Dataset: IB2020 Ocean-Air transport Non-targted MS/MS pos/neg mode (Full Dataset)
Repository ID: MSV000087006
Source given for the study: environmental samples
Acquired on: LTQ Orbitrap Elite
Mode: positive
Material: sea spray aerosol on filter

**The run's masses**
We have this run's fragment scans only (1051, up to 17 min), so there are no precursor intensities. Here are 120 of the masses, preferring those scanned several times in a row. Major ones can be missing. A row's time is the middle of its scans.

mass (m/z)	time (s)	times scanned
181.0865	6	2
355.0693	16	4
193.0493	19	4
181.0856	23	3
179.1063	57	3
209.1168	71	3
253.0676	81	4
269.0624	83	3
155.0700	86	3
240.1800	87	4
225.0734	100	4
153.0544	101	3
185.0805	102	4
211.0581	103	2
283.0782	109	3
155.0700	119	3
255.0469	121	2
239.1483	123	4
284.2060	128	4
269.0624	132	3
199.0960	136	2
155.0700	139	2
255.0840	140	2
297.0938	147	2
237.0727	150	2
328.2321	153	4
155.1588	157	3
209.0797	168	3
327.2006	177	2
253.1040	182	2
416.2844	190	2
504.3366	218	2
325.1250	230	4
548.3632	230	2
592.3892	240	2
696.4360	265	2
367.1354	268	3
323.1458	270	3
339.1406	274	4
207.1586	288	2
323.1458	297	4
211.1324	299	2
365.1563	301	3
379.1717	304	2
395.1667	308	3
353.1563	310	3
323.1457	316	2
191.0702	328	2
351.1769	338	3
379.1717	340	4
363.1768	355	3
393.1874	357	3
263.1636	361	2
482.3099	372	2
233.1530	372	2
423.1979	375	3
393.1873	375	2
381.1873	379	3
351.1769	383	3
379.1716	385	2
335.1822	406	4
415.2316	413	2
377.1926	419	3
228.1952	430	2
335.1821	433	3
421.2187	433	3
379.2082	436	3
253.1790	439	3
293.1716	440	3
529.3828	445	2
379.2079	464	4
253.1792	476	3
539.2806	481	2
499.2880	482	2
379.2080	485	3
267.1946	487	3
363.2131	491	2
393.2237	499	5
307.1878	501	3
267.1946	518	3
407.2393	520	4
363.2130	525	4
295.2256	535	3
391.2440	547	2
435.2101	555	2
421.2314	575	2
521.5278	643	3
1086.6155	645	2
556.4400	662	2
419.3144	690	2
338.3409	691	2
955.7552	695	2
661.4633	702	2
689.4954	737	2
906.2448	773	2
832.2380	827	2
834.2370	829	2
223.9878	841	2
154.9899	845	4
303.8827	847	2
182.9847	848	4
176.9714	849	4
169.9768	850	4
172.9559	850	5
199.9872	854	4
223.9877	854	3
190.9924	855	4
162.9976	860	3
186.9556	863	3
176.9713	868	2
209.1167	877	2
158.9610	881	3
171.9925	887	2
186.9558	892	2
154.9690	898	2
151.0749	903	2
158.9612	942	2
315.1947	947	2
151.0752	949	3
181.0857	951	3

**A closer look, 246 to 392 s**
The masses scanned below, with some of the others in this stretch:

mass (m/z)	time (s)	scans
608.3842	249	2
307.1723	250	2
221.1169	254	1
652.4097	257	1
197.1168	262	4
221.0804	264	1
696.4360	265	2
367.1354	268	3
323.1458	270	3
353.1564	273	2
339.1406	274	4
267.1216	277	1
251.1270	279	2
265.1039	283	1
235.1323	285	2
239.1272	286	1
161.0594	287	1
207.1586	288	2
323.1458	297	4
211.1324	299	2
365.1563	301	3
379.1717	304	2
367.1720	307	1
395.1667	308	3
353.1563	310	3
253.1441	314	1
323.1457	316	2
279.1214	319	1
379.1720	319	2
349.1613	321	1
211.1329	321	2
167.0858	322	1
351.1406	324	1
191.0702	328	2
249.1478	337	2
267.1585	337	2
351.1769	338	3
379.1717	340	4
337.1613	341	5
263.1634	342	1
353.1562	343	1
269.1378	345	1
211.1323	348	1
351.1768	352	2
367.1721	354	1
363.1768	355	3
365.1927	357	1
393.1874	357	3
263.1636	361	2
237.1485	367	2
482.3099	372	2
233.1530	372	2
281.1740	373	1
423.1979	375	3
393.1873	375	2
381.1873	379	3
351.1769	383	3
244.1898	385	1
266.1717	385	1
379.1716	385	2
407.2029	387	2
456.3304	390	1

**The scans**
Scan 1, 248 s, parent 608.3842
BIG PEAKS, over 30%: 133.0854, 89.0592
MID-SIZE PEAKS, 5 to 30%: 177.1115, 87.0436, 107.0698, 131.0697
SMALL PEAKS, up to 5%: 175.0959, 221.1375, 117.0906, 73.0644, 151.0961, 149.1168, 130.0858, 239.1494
[M+NH4]+ of C26H54O14. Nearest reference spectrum HO-PEG13-OH, OCCOCCOCCOCCOCCOCCOCCOCCOCCOCCOCCOCCOCCO; the fit is partial, so an isomer is as likely.
Assigned peaks:
  73.0644: C4H9O+
  87.0436: C4H7O2+
  89.0592: C4H9O2+
  117.0906: C6H13O2+
  133.0854: C6H13O3+
  177.1115: C8H17O4+
  221.1375: C10H21O5+

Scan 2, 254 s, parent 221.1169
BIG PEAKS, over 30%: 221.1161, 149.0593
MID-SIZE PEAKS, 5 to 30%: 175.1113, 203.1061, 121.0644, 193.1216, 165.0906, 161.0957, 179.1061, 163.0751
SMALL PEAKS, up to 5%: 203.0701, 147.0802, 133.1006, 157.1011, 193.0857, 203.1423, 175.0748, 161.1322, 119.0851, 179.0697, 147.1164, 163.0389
Ion formula C13H17O3+; adduct and structure open. (p = 1.00).
Assigned peaks:
  121.0644: C8H9O+
  133.1006: C10H13+ loss of C3H4O3
  147.0802: C10H11O+ loss of C3H6O2
  149.0593: C9H9O2+ loss of C4H8O
  157.1011: C12H13+ loss of CH2O2 + H2O
  161.0957: C11H13O+ loss of C2H4O2
  163.0751: C10H11O2+ loss of C3H6O
  165.0906: C10H13O2+ loss of C3H4O
  175.0748: C11H11O2+ loss of C2H6O
  175.1113: C12H15O+ loss of CH2O2
  179.1061: C11H15O2+ loss of C2H2O
  193.0857: C11H13O3+ loss of C2H4
  193.1216: C12H17O2+ loss of CO
  203.1061: C13H15O2+ loss of H2O
  221.1161: C13H17O3+ precursor

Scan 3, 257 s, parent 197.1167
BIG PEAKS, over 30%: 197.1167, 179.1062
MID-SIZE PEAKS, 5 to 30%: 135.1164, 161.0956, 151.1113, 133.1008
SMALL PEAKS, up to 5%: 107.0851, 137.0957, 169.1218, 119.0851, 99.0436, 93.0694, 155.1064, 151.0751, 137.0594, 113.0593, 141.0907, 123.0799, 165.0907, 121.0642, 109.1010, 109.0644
[M+H]+ of Loliolide (C11H16O3); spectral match. CC1(C)CC(O)CC2(C)OC(=O)C=C12.
Assigned peaks:
  93.0694: C7H9+
  99.0436: C5H7O2+ loss of C6H10O
  107.0851: C8H11+ loss of C3H6O3
  109.0644: C7H9O+ loss of C4H8O2
  109.1010: C8H13+ loss of C3H4O3
  113.0593: C6H9O2+ loss of C5H8O
  119.0851: C9H11+ loss of C2H6O3
  121.0642: C8H9O+ loss of C3H8O2
  123.0799: C8H11O+ loss of C3H6O2
  133.1008: C10H13+ loss of CH2O2 + H2O
  135.1164: C10H15+ loss of CH2O3
  137.0594: C8H9O2+ loss of C3H8O
  137.0957: C9H13O+ loss of C2H4O2
  151.0751: C9H11O2+ loss of C2H6O
  151.1113: C10H15O+ loss of CH2O2
  161.0956: C11H13O+ loss of 2 H2O
  169.1218: C10H17O2+ loss of CO
  179.1062: C11H15O2+ loss of H2O
  197.1167: C11H17O3+ precursor

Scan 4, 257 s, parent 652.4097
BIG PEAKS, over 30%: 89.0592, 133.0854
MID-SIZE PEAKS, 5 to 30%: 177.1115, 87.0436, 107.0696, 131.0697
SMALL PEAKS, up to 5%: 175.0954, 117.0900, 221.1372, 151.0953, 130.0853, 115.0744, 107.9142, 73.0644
Formula C28H58O15, ion [M+NH4]+. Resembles HO-PEG14-OH (OCCOCCOCCOCCOCCOCCOCCOCCOCCOCCOCCOCCOCCOCCO) but not peak for peak; possibly an isomer.
Assigned peaks:
  73.0644: C4H9O+
  87.0436: C4H7O2+
  89.0592: C4H9O2+
  117.0900: C6H13O2+
  131.0697: C6H11O3+
  133.0854: C6H13O3+
  175.0954: C8H15O4+
  177.1115: C8H17O4+
  221.1372: C10H21O5+

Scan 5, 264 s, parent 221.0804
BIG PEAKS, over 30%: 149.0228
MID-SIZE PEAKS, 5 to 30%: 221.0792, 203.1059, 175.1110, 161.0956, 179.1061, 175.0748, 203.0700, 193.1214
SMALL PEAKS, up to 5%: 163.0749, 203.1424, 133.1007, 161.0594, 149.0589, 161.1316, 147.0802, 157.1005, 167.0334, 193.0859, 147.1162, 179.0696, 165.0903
Ion formula C12H13O4+; adduct and structure open. (p = 1.00).
Assigned peaks:
  149.0228: C8H5O3+ loss of C4H8O
  163.0749: C10H11O2+ loss of C2H2O2
  175.0748: C11H11O2+ loss of CH2O2
  203.0700: C12H11O3+ loss of H2O
  221.0792: C12H13O4+ precursor

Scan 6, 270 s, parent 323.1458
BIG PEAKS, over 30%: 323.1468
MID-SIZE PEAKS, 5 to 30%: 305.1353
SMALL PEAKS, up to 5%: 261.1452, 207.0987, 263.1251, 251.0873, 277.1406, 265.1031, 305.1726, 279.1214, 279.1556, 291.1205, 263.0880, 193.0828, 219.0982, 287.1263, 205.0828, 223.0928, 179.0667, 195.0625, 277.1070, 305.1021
Likely formula C15H24O6 ([M+Na]+, ion C15H24NaO6+). (p = 0.95).
Assigned peaks:
  179.0667: C8H12NaO3+
  193.0828: C9H14NaO3+
  195.0625: C8H12NaO4+
  205.0828: C10H14NaO3+
  207.0987: C10H16NaO3+
  219.0982: C11H16NaO3+
  223.0928: C10H16NaO4+
  251.0873: C11H16NaO5+ loss of C4H8O
  261.1452: C14H22NaO3+ loss of CH2O3
  263.0880: C12H16NaO5+ loss of C3H8O
  263.1251: C13H20NaO4+ loss of C2H4O2
  265.1031: C12H18NaO5+ loss of C3H6O
  277.1406: C14H22NaO4+ loss of CH2O2
  279.1556: C14H24NaO4+ loss of CO2
  305.1353: C15H22NaO5+ loss of H2O
  323.1468: C15H24NaO6+ precursor

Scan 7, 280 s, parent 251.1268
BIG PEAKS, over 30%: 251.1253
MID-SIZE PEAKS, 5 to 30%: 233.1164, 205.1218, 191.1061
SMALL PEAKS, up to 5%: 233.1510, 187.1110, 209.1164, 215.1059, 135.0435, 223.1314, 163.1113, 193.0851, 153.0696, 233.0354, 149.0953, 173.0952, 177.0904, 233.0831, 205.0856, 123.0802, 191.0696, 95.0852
Level 3: related to the [M+H]+ ion of Terrecyclic Acid, C=C1C(=O)CC2C3CCC(C(=O)O)C12CC3(C)C, with +O -CH2 (+1.9793 Da). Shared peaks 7, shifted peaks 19. So [M+H]+ of C14H18O4. The scaffold is a hypothesis.
Assigned peaks:
  95.0852: C7H11+
  123.0802: C8H11O+
  135.0435: C8H7O2+
  149.0953: C10H13O+
  163.1113: C11H15O+ loss of C3H4O3
  173.0952: C12H13O+ loss of C2H6O3
  177.0904: C11H13O2+ loss of C3H6O2
  187.1110: C13H15O+ loss of CH2O2 + H2O
  191.1061: C12H15O2+ loss of C2H4O2
  193.0851: C11H13O3+ loss of C3H6O
  205.1218: C13H17O2+ loss of CH2O2
  209.1164: C12H17O3+ loss of C2H2O
  215.1059: C14H15O2+ loss of 2 H2O
  223.1314: C13H19O3+ loss of CO
  233.1164: C14H17O3+ loss of H2O
  251.1253: C14H19O4+ precursor

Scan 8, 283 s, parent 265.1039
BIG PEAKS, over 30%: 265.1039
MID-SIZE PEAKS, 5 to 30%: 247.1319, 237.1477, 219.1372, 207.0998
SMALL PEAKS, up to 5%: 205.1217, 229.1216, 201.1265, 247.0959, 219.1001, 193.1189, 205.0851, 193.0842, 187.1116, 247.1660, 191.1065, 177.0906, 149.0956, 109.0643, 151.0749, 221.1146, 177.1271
Ion formula C12H18NaO5+; adduct and structure open. This ion alone may not settle the call.

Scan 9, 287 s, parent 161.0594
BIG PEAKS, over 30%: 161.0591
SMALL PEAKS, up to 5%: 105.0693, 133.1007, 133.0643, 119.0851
Ion formula C10H9O2+; adduct and structure open. (p = 1.00).
Assigned peaks:
  105.0693: C8H9+ loss of C2O2
  133.0643: C9H9O+ loss of CO
  161.0591: C10H9O2+ precursor

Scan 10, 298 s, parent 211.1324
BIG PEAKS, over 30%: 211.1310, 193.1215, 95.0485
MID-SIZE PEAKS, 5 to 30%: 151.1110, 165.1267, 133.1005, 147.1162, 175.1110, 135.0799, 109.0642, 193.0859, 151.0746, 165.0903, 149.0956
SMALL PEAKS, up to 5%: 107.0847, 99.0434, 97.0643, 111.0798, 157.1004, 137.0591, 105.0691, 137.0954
Likely formula C12H18O3 ([M+H]+, ion C12H19O3+). (p = 0.82).
Assigned peaks:
  95.0485: C6H7O+
  97.0643: C6H9O+
  99.0434: C5H7O2+
  105.0691: C8H9+
  107.0847: C8H11+
  109.0642: C7H9O+
  111.0798: C7H11O+
  133.1005: C10H13+ loss of C2H6O3
  135.0799: C9H11O+ loss of C3H8O2
  137.0591: C8H9O2+ loss of C4H10O
  137.0954: C9H13O+ loss of C3H6O2
  147.1162: C11H15+ loss of CH2O2 + H2O
  149.0956: C10H13O+ loss of C2H6O2
  151.0746: C9H11O2+ loss of C3H8O
  151.1110: C10H15O+ loss of C2H4O2
  157.1004: C12H13+ loss of 3 H2O
  165.0903: C10H13O2+ loss of C2H6O
  165.1267: C11H17O+ loss of CH2O2
  175.1110: C12H15O+ loss of 2 H2O
  193.1215: C12H17O2+ loss of H2O
  211.1310: C12H19O3+ precursor

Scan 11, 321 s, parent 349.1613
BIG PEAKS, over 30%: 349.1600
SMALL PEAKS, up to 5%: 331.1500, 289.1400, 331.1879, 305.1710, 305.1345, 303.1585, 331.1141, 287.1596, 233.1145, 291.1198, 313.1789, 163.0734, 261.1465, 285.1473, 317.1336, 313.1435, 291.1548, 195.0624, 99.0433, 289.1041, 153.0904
Likely formula C17H26O6 ([M+Na]+, ion C17H26NaO6+). (p = 0.93).
Assigned peaks:
  99.0433: C5H7O2+
  153.0904: C9H13O2+
  195.0624: C8H12NaO4+
  233.1145: C12H18NaO3+
  261.1465: C16H21O3+
  287.1596: C16H24NaO3+ loss of CH2O3
  289.1041: C14H18NaO5+ loss of C3H8O
  289.1400: C15H22NaO4+ loss of C2H4O2
  291.1198: C14H20NaO5+ loss of C3H6O
  291.1548: C15H24NaO4+ loss of C2H2O2
  305.1345: C15H22NaO5+ loss of C2H4O
  305.1710: C16H26NaO4+ loss of CO2
  317.1336: C16H22NaO5+ loss of CH4O
  331.1500: C17H24NaO5+ loss of H2O
  349.1600: C17H26NaO6+ precursor

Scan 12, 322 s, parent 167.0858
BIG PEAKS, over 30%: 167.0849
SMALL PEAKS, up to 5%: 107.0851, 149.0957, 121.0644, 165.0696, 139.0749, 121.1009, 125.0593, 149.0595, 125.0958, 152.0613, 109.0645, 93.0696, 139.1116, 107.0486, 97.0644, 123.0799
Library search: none. Formula: undetermined. By mass alone: 165.0696 C13H9+.

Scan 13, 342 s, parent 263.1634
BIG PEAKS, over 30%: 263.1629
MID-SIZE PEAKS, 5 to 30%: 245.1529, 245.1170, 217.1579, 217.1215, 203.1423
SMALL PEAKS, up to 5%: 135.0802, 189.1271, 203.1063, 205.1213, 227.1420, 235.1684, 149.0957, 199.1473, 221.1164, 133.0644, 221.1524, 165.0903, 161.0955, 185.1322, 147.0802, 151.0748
Ion formula C16H23O3+; adduct and structure open. (p = 1.00).
Assigned peaks:
  133.0644: C9H9O+
  135.0802: C9H11O+
  147.0802: C10H11O+
  149.0957: C10H13O+
  151.0748: C9H11O2+
  161.0955: C11H13O+
  165.0903: C10H13O2+ loss of C6H10O
  185.1322: C14H17+ loss of C2H6O3
  189.1271: C13H17O+ loss of C3H6O2
  199.1473: C15H19+ loss of CH2O2 + H2O
  203.1063: C13H15O2+ loss of C3H8O
  203.1423: C14H19O+ loss of C2H4O2
  205.1213: C13H17O2+ loss of C3H6O
  217.1215: C14H17O2+ loss of C2H6O
  217.1579: C15H21O+ loss of CH2O2
  221.1164: C13H17O3+ loss of C3H6
  221.1524: C14H21O2+ loss of C2H2O
  227.1420: C16H19O+ loss of 2 H2O
  235.1684: C15H23O2+ loss of CO
  245.1529: C16H21O2+ loss of H2O
  263.1629: C16H23O3+ precursor

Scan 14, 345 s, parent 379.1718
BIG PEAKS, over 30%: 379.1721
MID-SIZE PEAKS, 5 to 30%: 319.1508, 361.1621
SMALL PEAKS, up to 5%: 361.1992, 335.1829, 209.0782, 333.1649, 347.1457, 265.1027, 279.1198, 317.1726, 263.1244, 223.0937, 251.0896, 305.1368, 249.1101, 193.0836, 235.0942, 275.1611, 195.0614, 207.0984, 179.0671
Ion formula probably C18H28NaO7+. (p = 0.59).
Assigned peaks:
  179.0671: C8H12NaO3+
  193.0836: C9H14NaO3+
  195.0614: C8H12NaO4+
  207.0984: C10H16NaO3+
  209.0782: C9H14NaO4+
  223.0937: C10H16NaO4+
  251.0896: C13H15O5+
  263.1244: C13H20NaO4+
  265.1027: C12H18NaO5+
  275.1611: C15H24NaO3+
  279.1198: C13H20NaO5+
  305.1368: C17H21O5+
  319.1508: C16H24NaO5+ loss of C2H4O2
  333.1649: C17H26NaO5+ loss of CH2O2
  347.1457: C17H24NaO6+ loss of CH4O
  379.1721: C18H28NaO7+ precursor

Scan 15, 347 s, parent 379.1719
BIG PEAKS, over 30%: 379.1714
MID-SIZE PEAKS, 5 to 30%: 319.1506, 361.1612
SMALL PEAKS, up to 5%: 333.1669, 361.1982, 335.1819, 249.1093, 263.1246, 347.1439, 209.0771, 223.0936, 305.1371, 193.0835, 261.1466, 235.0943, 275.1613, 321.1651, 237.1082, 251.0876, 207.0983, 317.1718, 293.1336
Ion formula probably C18H28NaO7+. (p = 0.59).
Assigned peaks:
  193.0835: C9H14NaO3+
  207.0983: C10H16NaO3+
  209.0771: C9H14NaO4+
  223.0936: C10H16NaO4+
  237.1082: C11H18NaO4+
  249.1093: C12H18NaO4+
  251.0876: C11H16NaO5+
  261.1466: C16H21O3+
  263.1246: C13H20NaO4+
  275.1613: C15H24NaO3+
  305.1371: C17H21O5+
  317.1718: C17H26NaO4+ loss of CH2O3
  319.1506: C16H24NaO5+ loss of C2H4O2
  321.1651: C16H26NaO5+ loss of C2H2O2
  333.1669: C17H26NaO5+ loss of CH2O2
  335.1819: C17H28NaO5+ loss of CO2
  347.1439: C17H24NaO6+ loss of CH4O
  361.1612: C18H26NaO6+ loss of H2O
  379.1714: C18H28NaO7+ precursor

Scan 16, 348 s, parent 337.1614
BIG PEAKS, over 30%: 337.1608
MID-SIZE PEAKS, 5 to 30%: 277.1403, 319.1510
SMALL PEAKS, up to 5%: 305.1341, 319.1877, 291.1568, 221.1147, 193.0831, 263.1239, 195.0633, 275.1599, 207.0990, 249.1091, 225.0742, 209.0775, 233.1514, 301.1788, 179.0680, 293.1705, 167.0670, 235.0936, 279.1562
Ion formula probably C16H26NaO6+. This scan alone may not settle the call. (p = 0.76).
Assigned peaks:
  167.0670: C7H12NaO3+
  179.0680: C8H12NaO3+
  193.0831: C9H14NaO3+
  207.0990: C10H16NaO3+
  209.0775: C9H14NaO4+
  221.1147: C11H18NaO3+
  225.0742: C11H13O5+
  235.0936: C11H16NaO4+
  249.1091: C12H18NaO4+ loss of C4H8O2
  263.1239: C13H20NaO4+ loss of C3H6O2
  275.1599: C15H24NaO3+ loss of CH2O3
  277.1403: C14H22NaO4+ loss of C2H4O2
  279.1562: C14H24NaO4+ loss of C2H2O2
  293.1705: C15H26NaO4+ loss of CO2
  305.1341: C15H22NaO5+ loss of CH4O
  319.1510: C16H24NaO5+ loss of H2O
  337.1608: C16H26NaO6+ precursor

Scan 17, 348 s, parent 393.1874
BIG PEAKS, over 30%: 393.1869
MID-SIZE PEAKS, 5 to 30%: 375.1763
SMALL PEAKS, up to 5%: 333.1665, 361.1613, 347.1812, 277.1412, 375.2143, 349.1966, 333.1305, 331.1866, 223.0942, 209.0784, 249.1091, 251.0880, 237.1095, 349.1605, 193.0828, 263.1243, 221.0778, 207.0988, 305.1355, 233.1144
Ion formula probably C19H30NaO7+. (p = 0.56).
Assigned peaks:
  193.0828: C9H14NaO3+
  207.0988: C10H16NaO3+
  209.0784: C9H14NaO4+
  221.0778: C10H14NaO4+
  233.1144: C12H18NaO3+
  237.1095: C11H18NaO4+
  249.1091: C12H18NaO4+
  251.0880: C11H16NaO5+
  263.1243: C13H20NaO4+
  305.1355: C15H22NaO5+ loss of C4H8O2
  331.1866: C18H28NaO4+ loss of CH2O3
  333.1305: C16H22NaO6+ loss of C3H8O
  333.1665: C17H26NaO5+ loss of C2H4O2
  347.1812: C18H28NaO5+ loss of CH2O2
  349.1605: C17H26NaO6+ loss of C2H4O
  349.1966: C18H30NaO5+ loss of CO2
  361.1613: C18H26NaO6+ loss of CH4O
  375.1763: C19H28NaO6+ loss of H2O
  393.1869: C19H30NaO7+ precursor

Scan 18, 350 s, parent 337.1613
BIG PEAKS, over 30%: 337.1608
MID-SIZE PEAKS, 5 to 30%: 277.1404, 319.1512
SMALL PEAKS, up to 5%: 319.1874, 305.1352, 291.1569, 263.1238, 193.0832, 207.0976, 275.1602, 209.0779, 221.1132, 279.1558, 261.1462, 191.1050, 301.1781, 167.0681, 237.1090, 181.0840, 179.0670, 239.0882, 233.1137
Ion formula probably C16H26NaO6+. This scan alone may not settle the call. (p = 0.79).
Assigned peaks:
  167.0681: C7H12NaO3+
  179.0670: C8H12NaO3+
  191.1050: C12H15O2+
  193.0832: C9H14NaO3+
  207.0976: C10H16NaO3+
  209.0779: C9H14NaO4+
  221.1132: C11H18NaO3+
  233.1137: C12H18NaO3+
  237.1090: C11H18NaO4+
  239.0882: C10H16NaO5+ loss of C6H10O
  263.1238: C13H20NaO4+ loss of C3H6O2
  275.1602: C15H24NaO3+ loss of CH2O3
  277.1404: C14H22NaO4+ loss of C2H4O2
  279.1558: C14H24NaO4+ loss of C2H2O2
  305.1352: C15H22NaO5+ loss of CH4O
  319.1512: C16H24NaO5+ loss of H2O
  337.1608: C16H26NaO6+ precursor

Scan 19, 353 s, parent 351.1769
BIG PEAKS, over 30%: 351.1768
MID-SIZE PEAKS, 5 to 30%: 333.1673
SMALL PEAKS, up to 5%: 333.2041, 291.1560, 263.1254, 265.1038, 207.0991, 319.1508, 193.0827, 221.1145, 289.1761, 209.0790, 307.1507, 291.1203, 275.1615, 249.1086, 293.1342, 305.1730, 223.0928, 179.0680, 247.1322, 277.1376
Ion formula probably C17H28NaO6+. This scan alone may not settle the call. (p = 0.87).
Assigned peaks:
  179.0680: C8H12NaO3+
  193.0827: C9H14NaO3+
  207.0991: C10H16NaO3+
  209.0790: C11H13O4+
  221.1145: C11H18NaO3+
  223.0928: C10H16NaO4+
  247.1322: C15H19O3+
  249.1086: C12H18NaO4+
  265.1038: C12H18NaO5+ loss of C5H10O
  275.1615: C15H24NaO3+ loss of C2H4O3
  289.1761: C16H26NaO3+ loss of CH2O3
  291.1560: C15H24NaO4+ loss of C2H4O2
  293.1342: C14H22NaO5+ loss of C3H6O
  307.1507: C15H24NaO5+ loss of C2H4O
  319.1508: C16H24NaO5+ loss of CH4O
  351.1768: C17H28NaO6+ precursor

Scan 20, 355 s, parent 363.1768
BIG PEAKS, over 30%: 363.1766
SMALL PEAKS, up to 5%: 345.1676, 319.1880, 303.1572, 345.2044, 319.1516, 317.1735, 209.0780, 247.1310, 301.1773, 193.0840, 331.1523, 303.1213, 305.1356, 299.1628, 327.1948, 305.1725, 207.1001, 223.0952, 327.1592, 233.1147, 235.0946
Likely formula C18H28O6 ([M+Na]+, ion C18H28NaO6+).

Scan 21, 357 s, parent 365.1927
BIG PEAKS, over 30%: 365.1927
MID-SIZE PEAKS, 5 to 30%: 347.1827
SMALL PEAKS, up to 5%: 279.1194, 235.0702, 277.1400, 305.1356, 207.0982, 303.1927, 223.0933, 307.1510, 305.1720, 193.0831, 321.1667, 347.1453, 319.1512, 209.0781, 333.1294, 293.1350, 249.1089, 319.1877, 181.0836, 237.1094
Likely formula C18H30O6 ([M+Na]+, ion C18H30NaO6+). (p = 0.72).
Assigned peaks:
  181.0836: C8H14NaO3+
  193.0831: C9H14NaO3+
  207.0982: C10H16NaO3+
  209.0781: C9H14NaO4+
  223.0933: C10H16NaO4+
  237.1094: C11H18NaO4+
  249.1089: C12H18NaO4+
  277.1400: C14H22NaO4+ loss of C4H8O2
  279.1194: C13H20NaO5+ loss of C5H10O
  293.1350: C14H22NaO5+ loss of C4H8O
  303.1927: C17H28NaO3+ loss of CH2O3
  305.1356: C15H22NaO5+ loss of C3H8O
  305.1720: C16H26NaO4+ loss of C2H4O2
  307.1510: C15H24NaO5+ loss of C3H6O
  319.1512: C16H24NaO5+ loss of C2H6O
  319.1877: C17H28NaO4+ loss of CH2O2
  321.1667: C16H26NaO5+ loss of C2H4O
  347.1827: C18H28NaO5+ loss of H2O
  365.1927: C18H30NaO6+ precursor

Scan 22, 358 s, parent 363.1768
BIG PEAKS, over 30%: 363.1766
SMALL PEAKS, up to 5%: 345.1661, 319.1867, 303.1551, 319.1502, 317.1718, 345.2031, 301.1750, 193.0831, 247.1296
Likely formula C18H28O6 ([M+Na]+, ion C18H28NaO6+). (p = 0.94).
Assigned peaks:
  193.0831: C9H14NaO3+
  247.1296: C13H20NaO3+
  303.1551: C16H24NaO4+ loss of C2H4O2
  317.1718: C17H26NaO4+ loss of CH2O2
  319.1502: C16H24NaO5+ loss of C2H4O
  319.1867: C17H28NaO4+ loss of CO2
  345.1661: C18H26NaO5+ loss of H2O
  363.1766: C18H28NaO6+ precursor

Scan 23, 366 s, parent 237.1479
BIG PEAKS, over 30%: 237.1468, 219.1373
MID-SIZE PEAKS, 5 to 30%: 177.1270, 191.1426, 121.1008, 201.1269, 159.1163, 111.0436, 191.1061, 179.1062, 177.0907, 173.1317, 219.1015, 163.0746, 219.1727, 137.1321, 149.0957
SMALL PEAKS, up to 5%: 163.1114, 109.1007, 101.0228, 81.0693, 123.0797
Likely formula C14H20O3 ([M+H]+, ion C14H21O3+). (p = 0.75).
Assigned peaks:
  81.0693: C6H9+
  101.0228: C4H5O3+
  109.1007: C8H13+
  111.0436: C6H7O2+
  121.1008: C9H13+
  123.0797: C8H11O+
  137.1321: C10H17+
  149.0957: C10H13O+ loss of C4H8O2
  159.1163: C12H15+ loss of C2H6O3
  163.0746: C10H11O2+ loss of C4H10O
  163.1114: C11H15O+ loss of C3H6O2
  173.1317: C13H17+ loss of CH2O2 + H2O
  177.0907: C11H13O2+ loss of C3H8O
  177.1270: C12H17O+ loss of C2H4O2
  179.1062: C11H15O2+ loss of C3H6O
  191.1061: C12H15O2+ loss of C2H6O
  191.1426: C13H19O+ loss of CH2O2
  201.1269: C14H17O+ loss of 2 H2O
  219.1373: C14H19O2+ loss of H2O
  237.1468: C14H21O3+ precursor

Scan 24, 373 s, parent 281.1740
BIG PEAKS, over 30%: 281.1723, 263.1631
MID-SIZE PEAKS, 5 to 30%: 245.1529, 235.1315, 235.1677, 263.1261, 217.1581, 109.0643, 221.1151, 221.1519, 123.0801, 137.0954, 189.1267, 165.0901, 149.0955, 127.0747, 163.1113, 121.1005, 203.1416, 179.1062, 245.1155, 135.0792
Ion formula C16H25O4+; adduct and structure open. (p = 0.99).
Assigned peaks:
  109.0643: C7H9O+
  121.1005: C9H13+
  123.0801: C8H11O+
  127.0747: C7H11O2+
  135.0792: C9H11O+
  137.0954: C9H13O+
  149.0955: C10H13O+
  163.1113: C11H15O+
  165.0901: C10H13O2+
  179.1062: C11H15O2+
  189.1267: C13H17O+ loss of C3H8O3
  203.1416: C14H19O+ loss of C2H6O3
  217.1581: C15H21O+ loss of CH2O2 + H2O
  221.1519: C14H21O2+ loss of C2H4O2
  235.1315: C14H19O3+ loss of C2H6O
  235.1677: C15H23O2+ loss of CH2O2
  245.1529: C16H21O2+ loss of 2 H2O
  263.1631: C16H23O3+ loss of H2O
  281.1723: C16H25O4+ precursor

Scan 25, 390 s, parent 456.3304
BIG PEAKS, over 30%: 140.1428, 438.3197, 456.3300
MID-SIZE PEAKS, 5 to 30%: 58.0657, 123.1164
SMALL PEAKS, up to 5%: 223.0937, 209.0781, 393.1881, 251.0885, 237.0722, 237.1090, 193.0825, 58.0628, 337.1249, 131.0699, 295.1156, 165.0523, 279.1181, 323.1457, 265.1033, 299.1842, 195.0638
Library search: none. Ranked ion formulas (unconfirmed): C25H46NO6+, score 0.91. Top candidate: [M+H]+ of C25H45NO6. Assuming C25H46NO6+: assigned ions: 438.3197 C25H44NO5+, 140.1428 C9H18N+, 123.1164 C9H15+, 58.0657 C3H8N+. Neutral losses: H2O to 438.3197.

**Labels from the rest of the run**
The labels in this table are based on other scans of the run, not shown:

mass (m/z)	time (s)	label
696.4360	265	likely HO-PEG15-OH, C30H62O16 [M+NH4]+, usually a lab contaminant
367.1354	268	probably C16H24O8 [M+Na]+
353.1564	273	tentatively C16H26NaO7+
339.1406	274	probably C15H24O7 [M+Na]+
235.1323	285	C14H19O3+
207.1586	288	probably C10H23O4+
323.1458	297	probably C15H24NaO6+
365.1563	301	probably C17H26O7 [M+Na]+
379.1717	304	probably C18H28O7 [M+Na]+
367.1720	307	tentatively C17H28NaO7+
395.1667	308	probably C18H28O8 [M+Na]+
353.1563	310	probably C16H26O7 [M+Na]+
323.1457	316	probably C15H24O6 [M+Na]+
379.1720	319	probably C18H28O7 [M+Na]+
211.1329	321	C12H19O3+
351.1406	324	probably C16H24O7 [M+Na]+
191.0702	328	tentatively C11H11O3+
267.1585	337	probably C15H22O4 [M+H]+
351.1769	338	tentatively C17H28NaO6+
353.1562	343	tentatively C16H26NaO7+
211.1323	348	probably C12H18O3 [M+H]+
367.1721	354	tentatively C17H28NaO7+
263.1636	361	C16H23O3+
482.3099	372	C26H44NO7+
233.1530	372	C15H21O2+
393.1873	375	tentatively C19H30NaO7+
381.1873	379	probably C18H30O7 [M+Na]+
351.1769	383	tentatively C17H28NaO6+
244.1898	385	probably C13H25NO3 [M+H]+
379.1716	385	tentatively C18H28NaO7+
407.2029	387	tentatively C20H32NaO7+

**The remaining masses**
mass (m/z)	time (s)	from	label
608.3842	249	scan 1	tentatively HO-PEG13-OH or an isomer, C26H54O14 [M+NH4]+, usually a lab contaminant
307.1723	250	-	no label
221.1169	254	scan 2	C13H17O3+
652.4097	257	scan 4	tentatively HO-PEG14-OH or an isomer, C28H58O15 [M+NH4]+, usually a lab contaminant
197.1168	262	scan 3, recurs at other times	putatively Loliolide, C11H16O3 [M+H]+ (perhaps background, or a peak's tail)
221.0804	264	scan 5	C12H13O4+
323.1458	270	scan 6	probably C15H24O6 [M+Na]+
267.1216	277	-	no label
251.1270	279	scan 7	probably C14H18O4 [M+H]+
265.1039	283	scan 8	probably C12H18NaO5+
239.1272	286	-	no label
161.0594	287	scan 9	C10H9O2+
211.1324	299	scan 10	probably C12H18O3 [M+H]+
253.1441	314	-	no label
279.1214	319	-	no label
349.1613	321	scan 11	probably C17H26O6 [M+Na]+
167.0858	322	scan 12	no label
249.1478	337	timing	probably [M+H-H2O]+ of the molecule that gives 267.1585 (C15H22O4)
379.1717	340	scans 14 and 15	tentatively C18H28NaO7+
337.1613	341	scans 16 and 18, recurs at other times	tentatively C16H26NaO6+ (perhaps background, or a peak's tail)
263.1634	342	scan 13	C16H23O3+
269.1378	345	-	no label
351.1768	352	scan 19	tentatively C17H28NaO6+
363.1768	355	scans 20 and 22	probably C18H28O6 [M+Na]+
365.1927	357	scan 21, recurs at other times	probably C18H30O6 [M+Na]+ (perhaps background, or a peak's tail)
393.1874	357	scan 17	tentatively C19H30NaO7+
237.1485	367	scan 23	probably C14H20O3 [M+H]+
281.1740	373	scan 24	C16H25O4+
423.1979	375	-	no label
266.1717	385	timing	probably [M+Na]+ of the molecule that gives 244.1898 (C13H25NO3)
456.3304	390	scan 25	no label

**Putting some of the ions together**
- At 337 s, 2 masses probably come from one molecule, C15H22O4: 267.1585 [M+H]+ and 249.1478 [M+H-H2O]+.
- At 385 s, 2 masses probably come from one molecule, C13H25NO3: 244.1898 [M+H]+ and 266.1717 [M+Na]+.